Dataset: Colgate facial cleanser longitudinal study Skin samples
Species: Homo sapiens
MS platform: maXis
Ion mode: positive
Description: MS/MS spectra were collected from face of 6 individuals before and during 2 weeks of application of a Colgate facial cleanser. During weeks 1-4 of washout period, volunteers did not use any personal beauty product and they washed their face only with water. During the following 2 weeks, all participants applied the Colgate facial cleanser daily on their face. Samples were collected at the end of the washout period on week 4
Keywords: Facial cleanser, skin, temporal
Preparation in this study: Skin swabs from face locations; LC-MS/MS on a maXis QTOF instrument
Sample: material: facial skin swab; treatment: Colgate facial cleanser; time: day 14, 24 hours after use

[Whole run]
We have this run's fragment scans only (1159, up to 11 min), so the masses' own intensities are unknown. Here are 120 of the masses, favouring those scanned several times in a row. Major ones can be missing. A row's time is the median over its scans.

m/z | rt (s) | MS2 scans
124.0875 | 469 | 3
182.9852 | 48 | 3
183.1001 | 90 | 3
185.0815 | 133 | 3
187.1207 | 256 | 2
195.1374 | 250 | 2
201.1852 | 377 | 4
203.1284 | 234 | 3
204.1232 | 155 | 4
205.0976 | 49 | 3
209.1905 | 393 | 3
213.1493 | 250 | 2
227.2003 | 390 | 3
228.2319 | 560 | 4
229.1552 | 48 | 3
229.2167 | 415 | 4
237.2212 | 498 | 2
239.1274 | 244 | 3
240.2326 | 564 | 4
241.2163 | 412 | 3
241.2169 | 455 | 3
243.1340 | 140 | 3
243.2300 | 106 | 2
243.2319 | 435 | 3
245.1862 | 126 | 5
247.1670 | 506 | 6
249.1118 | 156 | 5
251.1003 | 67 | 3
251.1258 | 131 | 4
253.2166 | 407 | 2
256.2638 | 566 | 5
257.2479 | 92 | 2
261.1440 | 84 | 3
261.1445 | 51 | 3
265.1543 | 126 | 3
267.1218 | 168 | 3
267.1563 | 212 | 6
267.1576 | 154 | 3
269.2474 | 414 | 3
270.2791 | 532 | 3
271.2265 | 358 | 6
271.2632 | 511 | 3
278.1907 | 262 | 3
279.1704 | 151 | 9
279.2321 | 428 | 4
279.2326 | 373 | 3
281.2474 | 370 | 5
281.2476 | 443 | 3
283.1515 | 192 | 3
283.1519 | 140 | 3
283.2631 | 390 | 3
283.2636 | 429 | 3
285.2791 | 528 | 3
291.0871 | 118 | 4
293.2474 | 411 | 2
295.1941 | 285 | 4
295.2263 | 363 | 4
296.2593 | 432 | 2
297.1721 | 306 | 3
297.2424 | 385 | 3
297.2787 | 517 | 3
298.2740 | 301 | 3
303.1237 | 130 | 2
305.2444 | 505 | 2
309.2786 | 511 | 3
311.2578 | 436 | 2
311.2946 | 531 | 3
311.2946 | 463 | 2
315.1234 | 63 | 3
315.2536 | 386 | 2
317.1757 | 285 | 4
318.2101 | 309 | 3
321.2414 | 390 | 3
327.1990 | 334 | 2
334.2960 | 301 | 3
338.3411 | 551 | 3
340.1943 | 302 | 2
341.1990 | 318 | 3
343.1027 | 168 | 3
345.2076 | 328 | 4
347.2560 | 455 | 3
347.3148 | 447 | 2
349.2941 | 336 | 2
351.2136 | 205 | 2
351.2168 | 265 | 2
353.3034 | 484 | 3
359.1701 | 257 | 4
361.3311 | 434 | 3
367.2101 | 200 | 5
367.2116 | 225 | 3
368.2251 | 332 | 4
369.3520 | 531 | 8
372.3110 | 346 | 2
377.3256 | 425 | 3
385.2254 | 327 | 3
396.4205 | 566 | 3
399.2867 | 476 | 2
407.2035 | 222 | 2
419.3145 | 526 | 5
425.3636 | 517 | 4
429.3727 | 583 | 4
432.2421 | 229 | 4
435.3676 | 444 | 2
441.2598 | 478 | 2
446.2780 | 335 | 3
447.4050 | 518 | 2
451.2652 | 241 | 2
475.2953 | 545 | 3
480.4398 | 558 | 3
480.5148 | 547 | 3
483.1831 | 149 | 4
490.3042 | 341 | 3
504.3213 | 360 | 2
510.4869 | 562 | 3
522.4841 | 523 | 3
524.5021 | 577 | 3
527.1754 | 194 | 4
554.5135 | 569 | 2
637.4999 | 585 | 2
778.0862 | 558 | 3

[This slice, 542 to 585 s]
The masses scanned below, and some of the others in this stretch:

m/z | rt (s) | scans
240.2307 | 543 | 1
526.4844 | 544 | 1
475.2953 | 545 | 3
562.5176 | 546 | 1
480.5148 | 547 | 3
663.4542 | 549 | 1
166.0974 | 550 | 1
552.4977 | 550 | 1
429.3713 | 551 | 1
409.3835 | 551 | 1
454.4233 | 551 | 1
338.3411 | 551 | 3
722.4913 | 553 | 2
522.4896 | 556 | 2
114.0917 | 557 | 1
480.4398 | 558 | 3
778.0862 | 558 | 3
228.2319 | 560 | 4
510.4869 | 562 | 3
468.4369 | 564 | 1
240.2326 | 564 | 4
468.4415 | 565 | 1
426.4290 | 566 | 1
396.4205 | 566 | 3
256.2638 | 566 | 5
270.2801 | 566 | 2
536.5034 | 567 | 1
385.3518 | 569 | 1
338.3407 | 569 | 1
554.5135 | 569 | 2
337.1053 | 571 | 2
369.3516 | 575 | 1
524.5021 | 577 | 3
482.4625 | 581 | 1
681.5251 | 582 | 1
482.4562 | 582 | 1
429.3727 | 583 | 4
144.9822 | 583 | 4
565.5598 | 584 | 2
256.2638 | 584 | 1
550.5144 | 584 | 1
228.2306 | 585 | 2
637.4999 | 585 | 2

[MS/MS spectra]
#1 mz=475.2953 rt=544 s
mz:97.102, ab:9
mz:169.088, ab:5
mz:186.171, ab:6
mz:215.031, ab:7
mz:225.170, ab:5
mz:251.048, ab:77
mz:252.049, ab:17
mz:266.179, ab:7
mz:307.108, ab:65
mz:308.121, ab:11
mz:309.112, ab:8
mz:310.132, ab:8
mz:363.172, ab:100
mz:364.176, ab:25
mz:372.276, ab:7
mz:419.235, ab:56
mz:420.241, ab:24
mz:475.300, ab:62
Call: C28H44O4P+; most likely C28H43O4P as [M+H]+. No structure assigned. Estimated probability 0.87.
Fragment ions: 475.300 C28H44O4P+ precursor; 419.235 C24H36O4P+ (C4H8 lost); 363.172 C20H28O4P+ (C8H16 lost); 307.108 C16H20O4P+ (C12H24 lost); 97.102 C7H13+

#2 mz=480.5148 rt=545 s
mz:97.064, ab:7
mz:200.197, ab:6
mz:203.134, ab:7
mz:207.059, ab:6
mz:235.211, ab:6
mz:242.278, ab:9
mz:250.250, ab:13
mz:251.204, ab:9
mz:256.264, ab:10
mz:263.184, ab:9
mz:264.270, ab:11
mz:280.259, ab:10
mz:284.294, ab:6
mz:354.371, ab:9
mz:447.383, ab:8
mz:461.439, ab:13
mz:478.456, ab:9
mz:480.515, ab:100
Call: Tentative composition C32H66NO+. This scan alone may not settle the call.

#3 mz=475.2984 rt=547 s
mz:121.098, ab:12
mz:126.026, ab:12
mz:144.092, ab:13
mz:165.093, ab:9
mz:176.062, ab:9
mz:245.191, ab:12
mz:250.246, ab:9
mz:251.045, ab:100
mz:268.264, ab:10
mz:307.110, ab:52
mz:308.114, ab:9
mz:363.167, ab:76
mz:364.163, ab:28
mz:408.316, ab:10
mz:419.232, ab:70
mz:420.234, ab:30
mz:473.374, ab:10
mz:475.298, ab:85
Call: C28H44O4P+; most likely C28H43O4P as [M+H]+. No structure assigned. This scan alone may not settle the call. Estimated probability 0.74.
Possible structures for C28H43O4P [M+H]+ (probability): bis(4-tert-butylphenyl) 2-ethylhexyl phosphate, CCCCC(CC)COP(=O)(Oc1ccc(C(C)(C)C)cc1)Oc1ccc(C(C)(C)C)cc1 (0.15); CC(C)(C)CC(C)(C)c1ccc(OP(=O)(O)Oc2ccc(C(C)(C)CC(C)(C)C)cc2)cc1 (0.13); bis(2,4-ditert-butylphenyl) hydrogen phosphate, CC(C)(C)c1ccc(OP(=O)(O)Oc2ccc(C(C)(C)C)cc2C(C)(C)C)c(C(C)(C)C)c1 (0.03); other (0.69)
Fragment ions: 475.298 C28H44O4P+ precursor; 419.232 C24H36O4P+ (C4H8 lost); 307.110 C16H20O4P+ (C12H24 lost); 251.045 C12H12O4P+; 245.191 C17H25O+

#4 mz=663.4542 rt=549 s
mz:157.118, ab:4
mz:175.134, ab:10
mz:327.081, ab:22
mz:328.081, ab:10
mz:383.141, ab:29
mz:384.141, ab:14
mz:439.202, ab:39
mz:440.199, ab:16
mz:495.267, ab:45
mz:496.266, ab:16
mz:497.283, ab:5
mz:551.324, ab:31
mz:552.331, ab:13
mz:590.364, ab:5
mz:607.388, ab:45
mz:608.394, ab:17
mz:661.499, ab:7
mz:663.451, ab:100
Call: Composition C42H64O4P+; not identified further. Estimated probability 1.00. Likely class: Organic phosphoric acids and derivatives.
Fragment ions: 663.451 C42H64O4P+ precursor; 607.388 C38H56O4P+ (C4H8 lost); 551.324 C34H48O4P+ (C8H16 lost); 497.283 C30H42O4P+ (C12H22 lost); 495.267 C30H40O4P+ (C12H24 lost); 439.202 C26H32O4P+; 383.141 C22H24O4P+

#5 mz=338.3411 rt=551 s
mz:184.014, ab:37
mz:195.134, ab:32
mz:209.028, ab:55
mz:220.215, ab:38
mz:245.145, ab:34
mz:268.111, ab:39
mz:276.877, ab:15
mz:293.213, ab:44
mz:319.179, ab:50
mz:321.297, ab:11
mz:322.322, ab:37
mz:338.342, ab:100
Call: Tentative composition C22H44NO+. This scan alone may not settle the call.

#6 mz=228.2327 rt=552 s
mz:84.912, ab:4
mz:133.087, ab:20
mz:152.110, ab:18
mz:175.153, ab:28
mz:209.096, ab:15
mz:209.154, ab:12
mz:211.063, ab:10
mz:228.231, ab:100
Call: Tentative composition C14H30NO+. Possibly formed in the source.

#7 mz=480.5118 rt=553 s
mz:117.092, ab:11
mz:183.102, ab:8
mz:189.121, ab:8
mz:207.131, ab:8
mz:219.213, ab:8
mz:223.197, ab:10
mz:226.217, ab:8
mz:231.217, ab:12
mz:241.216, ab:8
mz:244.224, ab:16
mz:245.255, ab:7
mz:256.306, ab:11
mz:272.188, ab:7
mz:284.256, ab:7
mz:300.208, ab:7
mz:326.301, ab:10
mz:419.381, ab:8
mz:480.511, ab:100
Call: Tentative composition C32H66NO+. This scan alone may not settle the call.

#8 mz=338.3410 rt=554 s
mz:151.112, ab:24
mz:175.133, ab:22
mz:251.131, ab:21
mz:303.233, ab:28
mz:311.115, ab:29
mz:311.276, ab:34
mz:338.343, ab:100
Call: Tentative composition C22H44NO+. This scan alone may not settle the call.

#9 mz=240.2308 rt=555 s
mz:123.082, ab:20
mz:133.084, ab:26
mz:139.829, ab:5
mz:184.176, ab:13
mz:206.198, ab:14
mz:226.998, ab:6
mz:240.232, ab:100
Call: Tentative composition C15H30NO+. This scan alone may not settle the call.

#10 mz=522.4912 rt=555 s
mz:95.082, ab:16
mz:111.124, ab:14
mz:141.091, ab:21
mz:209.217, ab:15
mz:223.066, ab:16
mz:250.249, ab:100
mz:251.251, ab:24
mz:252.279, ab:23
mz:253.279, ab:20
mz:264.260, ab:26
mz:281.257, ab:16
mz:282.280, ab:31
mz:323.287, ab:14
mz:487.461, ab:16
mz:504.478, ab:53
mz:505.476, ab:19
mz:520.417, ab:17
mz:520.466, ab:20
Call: Tentative composition C33H64NO3+. This scan alone may not settle the call. Much of the strong signal is not assigned to this ion.

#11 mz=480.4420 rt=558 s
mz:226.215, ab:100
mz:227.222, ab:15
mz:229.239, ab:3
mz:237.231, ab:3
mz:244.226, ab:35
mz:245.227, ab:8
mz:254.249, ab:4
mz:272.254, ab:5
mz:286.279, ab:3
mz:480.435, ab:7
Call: Composition C30H58NO3+; not identified further. Estimated probability 0.98.
Fragment ions: 480.435 C30H58NO3+ precursor; 254.249 C16H32NO+; 245.227 C18H29+; 244.226 C14H30NO2+; 226.215 C14H28NO+

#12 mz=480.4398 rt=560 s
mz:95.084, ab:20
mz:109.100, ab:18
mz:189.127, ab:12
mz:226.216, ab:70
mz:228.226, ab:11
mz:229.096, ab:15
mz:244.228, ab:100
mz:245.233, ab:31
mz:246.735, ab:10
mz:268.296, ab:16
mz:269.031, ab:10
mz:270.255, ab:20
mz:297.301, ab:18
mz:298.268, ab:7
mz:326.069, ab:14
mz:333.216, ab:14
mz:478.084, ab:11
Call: Tentative composition C30H58NO3+. This scan alone may not settle the call. Estimated probability 0.82.
Fragment ions: 244.228 C14H30NO2+; 226.216 C14H28NO+; 189.127 C13H17O+; 109.100 C8H13+; 95.084 C7H11+

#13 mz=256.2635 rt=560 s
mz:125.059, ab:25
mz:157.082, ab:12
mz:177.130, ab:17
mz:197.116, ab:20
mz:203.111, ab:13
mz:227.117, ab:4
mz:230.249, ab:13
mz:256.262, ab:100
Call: Tentative composition C16H34NO+.

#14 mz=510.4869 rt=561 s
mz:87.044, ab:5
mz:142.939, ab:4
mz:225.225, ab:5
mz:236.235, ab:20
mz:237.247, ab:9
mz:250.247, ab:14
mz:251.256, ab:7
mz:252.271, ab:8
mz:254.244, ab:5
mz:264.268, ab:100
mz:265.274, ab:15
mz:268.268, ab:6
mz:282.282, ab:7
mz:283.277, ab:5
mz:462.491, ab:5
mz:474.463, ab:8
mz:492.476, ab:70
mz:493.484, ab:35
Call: Lipid: Cer 18:1;O2/14:0 (C32H63NO3, [M+H]+).
Fragment ions: 492.476 C32H62NO2+ (H2O lost); 474.463 C32H60NO+ (2 H2O lost); 264.268 C18H34N+; 87.044 C4H7O2+

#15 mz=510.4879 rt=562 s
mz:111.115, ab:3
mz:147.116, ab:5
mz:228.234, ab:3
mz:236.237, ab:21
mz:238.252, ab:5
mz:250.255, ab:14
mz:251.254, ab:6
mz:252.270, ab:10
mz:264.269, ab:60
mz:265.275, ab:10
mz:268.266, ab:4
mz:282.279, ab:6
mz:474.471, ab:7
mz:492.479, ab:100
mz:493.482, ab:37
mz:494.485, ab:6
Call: Level 3: Cer 32:1;O2 | C32H63NO3 | [M+H]+. Only the total of carbons and double bonds is known.
Fragment ions: 492.479 C32H62NO2+ (H2O lost); 282.279 C18H36NO+; 264.269 C18H34N+; 252.270 C17H34N+; 238.252 C16H32N+; 236.237 C16H30N+; 147.116 C11H15+

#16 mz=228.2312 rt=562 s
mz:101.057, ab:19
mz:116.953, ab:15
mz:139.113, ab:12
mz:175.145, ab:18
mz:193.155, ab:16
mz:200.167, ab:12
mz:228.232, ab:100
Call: Tentative composition C14H30NO+. This scan alone may not settle the call.

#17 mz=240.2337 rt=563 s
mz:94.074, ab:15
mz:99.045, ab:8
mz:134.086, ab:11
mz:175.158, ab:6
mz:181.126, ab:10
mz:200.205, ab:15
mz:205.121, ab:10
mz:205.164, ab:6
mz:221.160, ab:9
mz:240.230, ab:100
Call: Tentative composition C15H30NO+. This scan alone may not settle the call.

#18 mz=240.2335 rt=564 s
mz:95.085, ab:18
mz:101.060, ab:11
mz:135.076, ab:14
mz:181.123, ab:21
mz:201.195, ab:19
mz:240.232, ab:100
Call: Tentative composition C15H30NO+. This scan alone may not settle the call.

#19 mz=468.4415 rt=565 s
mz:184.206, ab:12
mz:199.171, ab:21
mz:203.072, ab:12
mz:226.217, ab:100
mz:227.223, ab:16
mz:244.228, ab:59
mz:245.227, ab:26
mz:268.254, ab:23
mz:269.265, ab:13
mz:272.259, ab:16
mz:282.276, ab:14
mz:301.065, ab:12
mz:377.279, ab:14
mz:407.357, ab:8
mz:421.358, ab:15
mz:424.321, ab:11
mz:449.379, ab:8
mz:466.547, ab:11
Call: Tentative composition C29H58NO3+. Estimated probability 0.73.
Fragment ions: 272.259 C16H34NO2+ (C13H24O lost); 245.227 C18H29+; 244.228 C14H30NO2+; 226.217 C14H28NO+; 184.206 C12H26N+

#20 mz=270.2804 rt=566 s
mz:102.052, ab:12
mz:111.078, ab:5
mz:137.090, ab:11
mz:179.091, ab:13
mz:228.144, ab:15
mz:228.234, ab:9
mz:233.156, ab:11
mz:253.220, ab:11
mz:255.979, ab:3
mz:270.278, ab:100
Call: Tentative composition C17H36NO+. This scan alone may not settle the call.

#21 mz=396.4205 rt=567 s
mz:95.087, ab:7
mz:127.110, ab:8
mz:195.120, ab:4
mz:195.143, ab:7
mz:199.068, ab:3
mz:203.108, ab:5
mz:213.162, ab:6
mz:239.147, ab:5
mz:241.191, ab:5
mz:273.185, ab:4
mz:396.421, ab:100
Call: Tentative composition C26H54NO+. This scan alone may not settle the call.

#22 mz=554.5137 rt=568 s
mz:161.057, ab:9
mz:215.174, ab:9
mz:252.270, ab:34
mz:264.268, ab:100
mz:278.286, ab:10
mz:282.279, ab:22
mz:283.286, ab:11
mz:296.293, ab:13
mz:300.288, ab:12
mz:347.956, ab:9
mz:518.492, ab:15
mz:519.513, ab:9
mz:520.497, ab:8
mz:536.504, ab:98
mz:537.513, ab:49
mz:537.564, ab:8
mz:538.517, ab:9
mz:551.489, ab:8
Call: C34H68NO4+; most likely C34H67NO4 as [M+H]+. No structure assigned. Estimated probability 0.93.
Fragment ions: 536.504 C34H66NO3+ (H2O lost); 518.492 C34H64NO2+ (2 H2O lost); 300.288 C18H38NO2+; 296.293 C19H38NO+; 282.279 C18H36NO+; 278.286 C19H36N+; 264.268 C18H34N+; 252.270 C17H34N+

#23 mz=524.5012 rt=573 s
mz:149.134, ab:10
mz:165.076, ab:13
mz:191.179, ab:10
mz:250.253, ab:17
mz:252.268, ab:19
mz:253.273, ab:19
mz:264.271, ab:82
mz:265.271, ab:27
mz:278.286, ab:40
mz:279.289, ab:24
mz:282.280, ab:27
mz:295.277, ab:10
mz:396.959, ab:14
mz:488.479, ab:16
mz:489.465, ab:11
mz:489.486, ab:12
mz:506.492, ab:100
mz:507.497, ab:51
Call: Lipid: Cer 33:1;O2 (C33H65NO3, [M+H]+).
Fragment ions: 506.492 C33H64NO2+ (H2O lost); 489.465 C33H61O2+ (H2O + NH3 lost); 488.479 C33H62NO+ (2 H2O lost); 282.280 C18H36NO+; 278.286 C19H36N+; 252.268 C17H34N+; 250.253 C17H32N+; 191.179 C14H23+; 149.134 C11H17+

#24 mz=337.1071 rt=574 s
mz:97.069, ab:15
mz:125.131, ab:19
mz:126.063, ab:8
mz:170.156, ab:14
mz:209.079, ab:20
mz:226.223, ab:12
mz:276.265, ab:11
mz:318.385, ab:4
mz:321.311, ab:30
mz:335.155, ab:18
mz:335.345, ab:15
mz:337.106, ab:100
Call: Tentative composition C18H18NaO5+. This scan alone may not settle the call.

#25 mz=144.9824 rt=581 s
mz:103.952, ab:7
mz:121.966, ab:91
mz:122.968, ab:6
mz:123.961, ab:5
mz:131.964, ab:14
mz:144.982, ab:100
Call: Reads as inorganic or metal-containing ion. Estimated probability 0.80.

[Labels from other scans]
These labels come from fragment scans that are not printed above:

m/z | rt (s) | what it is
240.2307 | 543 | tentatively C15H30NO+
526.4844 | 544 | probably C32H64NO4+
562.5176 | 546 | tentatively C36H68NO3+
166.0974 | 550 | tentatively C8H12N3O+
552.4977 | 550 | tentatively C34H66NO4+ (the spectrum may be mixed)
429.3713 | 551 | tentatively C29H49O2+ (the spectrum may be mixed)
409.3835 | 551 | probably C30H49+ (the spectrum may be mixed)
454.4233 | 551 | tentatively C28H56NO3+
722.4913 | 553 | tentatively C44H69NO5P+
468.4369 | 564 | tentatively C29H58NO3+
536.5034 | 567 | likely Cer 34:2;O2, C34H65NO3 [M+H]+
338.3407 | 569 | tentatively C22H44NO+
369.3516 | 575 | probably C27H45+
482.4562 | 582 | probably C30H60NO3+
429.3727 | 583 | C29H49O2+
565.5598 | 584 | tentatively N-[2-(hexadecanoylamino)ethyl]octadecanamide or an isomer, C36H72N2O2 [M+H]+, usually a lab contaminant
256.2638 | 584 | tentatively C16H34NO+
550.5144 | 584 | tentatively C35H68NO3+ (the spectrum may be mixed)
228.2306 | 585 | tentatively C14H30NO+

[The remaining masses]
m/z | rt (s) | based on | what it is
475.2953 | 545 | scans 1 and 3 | probably C28H43O4P [M+H]+
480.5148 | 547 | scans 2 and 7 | tentatively C32H66NO+
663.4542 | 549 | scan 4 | C42H64O4P+
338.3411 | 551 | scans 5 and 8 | tentatively C22H44NO+
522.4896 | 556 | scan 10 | tentatively C33H64NO3+ (the spectrum may be mixed)
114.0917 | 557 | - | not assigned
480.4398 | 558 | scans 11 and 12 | C30H58NO3+
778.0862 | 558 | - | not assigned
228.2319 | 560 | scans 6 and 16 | tentatively C14H30NO+
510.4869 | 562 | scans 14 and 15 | Cer 18:1;O2/14:0, C32H63NO3 [M+H]+
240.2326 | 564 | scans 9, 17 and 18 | tentatively C15H30NO+
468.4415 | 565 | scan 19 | tentatively C29H58NO3+
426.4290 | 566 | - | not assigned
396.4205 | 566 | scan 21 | tentatively C26H54NO+
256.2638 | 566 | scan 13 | tentatively C16H34NO+
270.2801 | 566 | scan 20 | tentatively C17H36NO+
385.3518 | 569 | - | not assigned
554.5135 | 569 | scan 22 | probably C34H67NO4 [M+H]+
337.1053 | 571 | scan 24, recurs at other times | tentatively C18H18NaO5+ (perhaps background, or a peak's tail)
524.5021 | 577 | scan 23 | Cer 33:1;O2, C33H65NO3 [M+H]+
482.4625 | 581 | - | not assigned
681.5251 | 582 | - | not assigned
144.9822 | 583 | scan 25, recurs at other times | probably an inorganic or metal-containing ion (perhaps background, or a peak's tail)
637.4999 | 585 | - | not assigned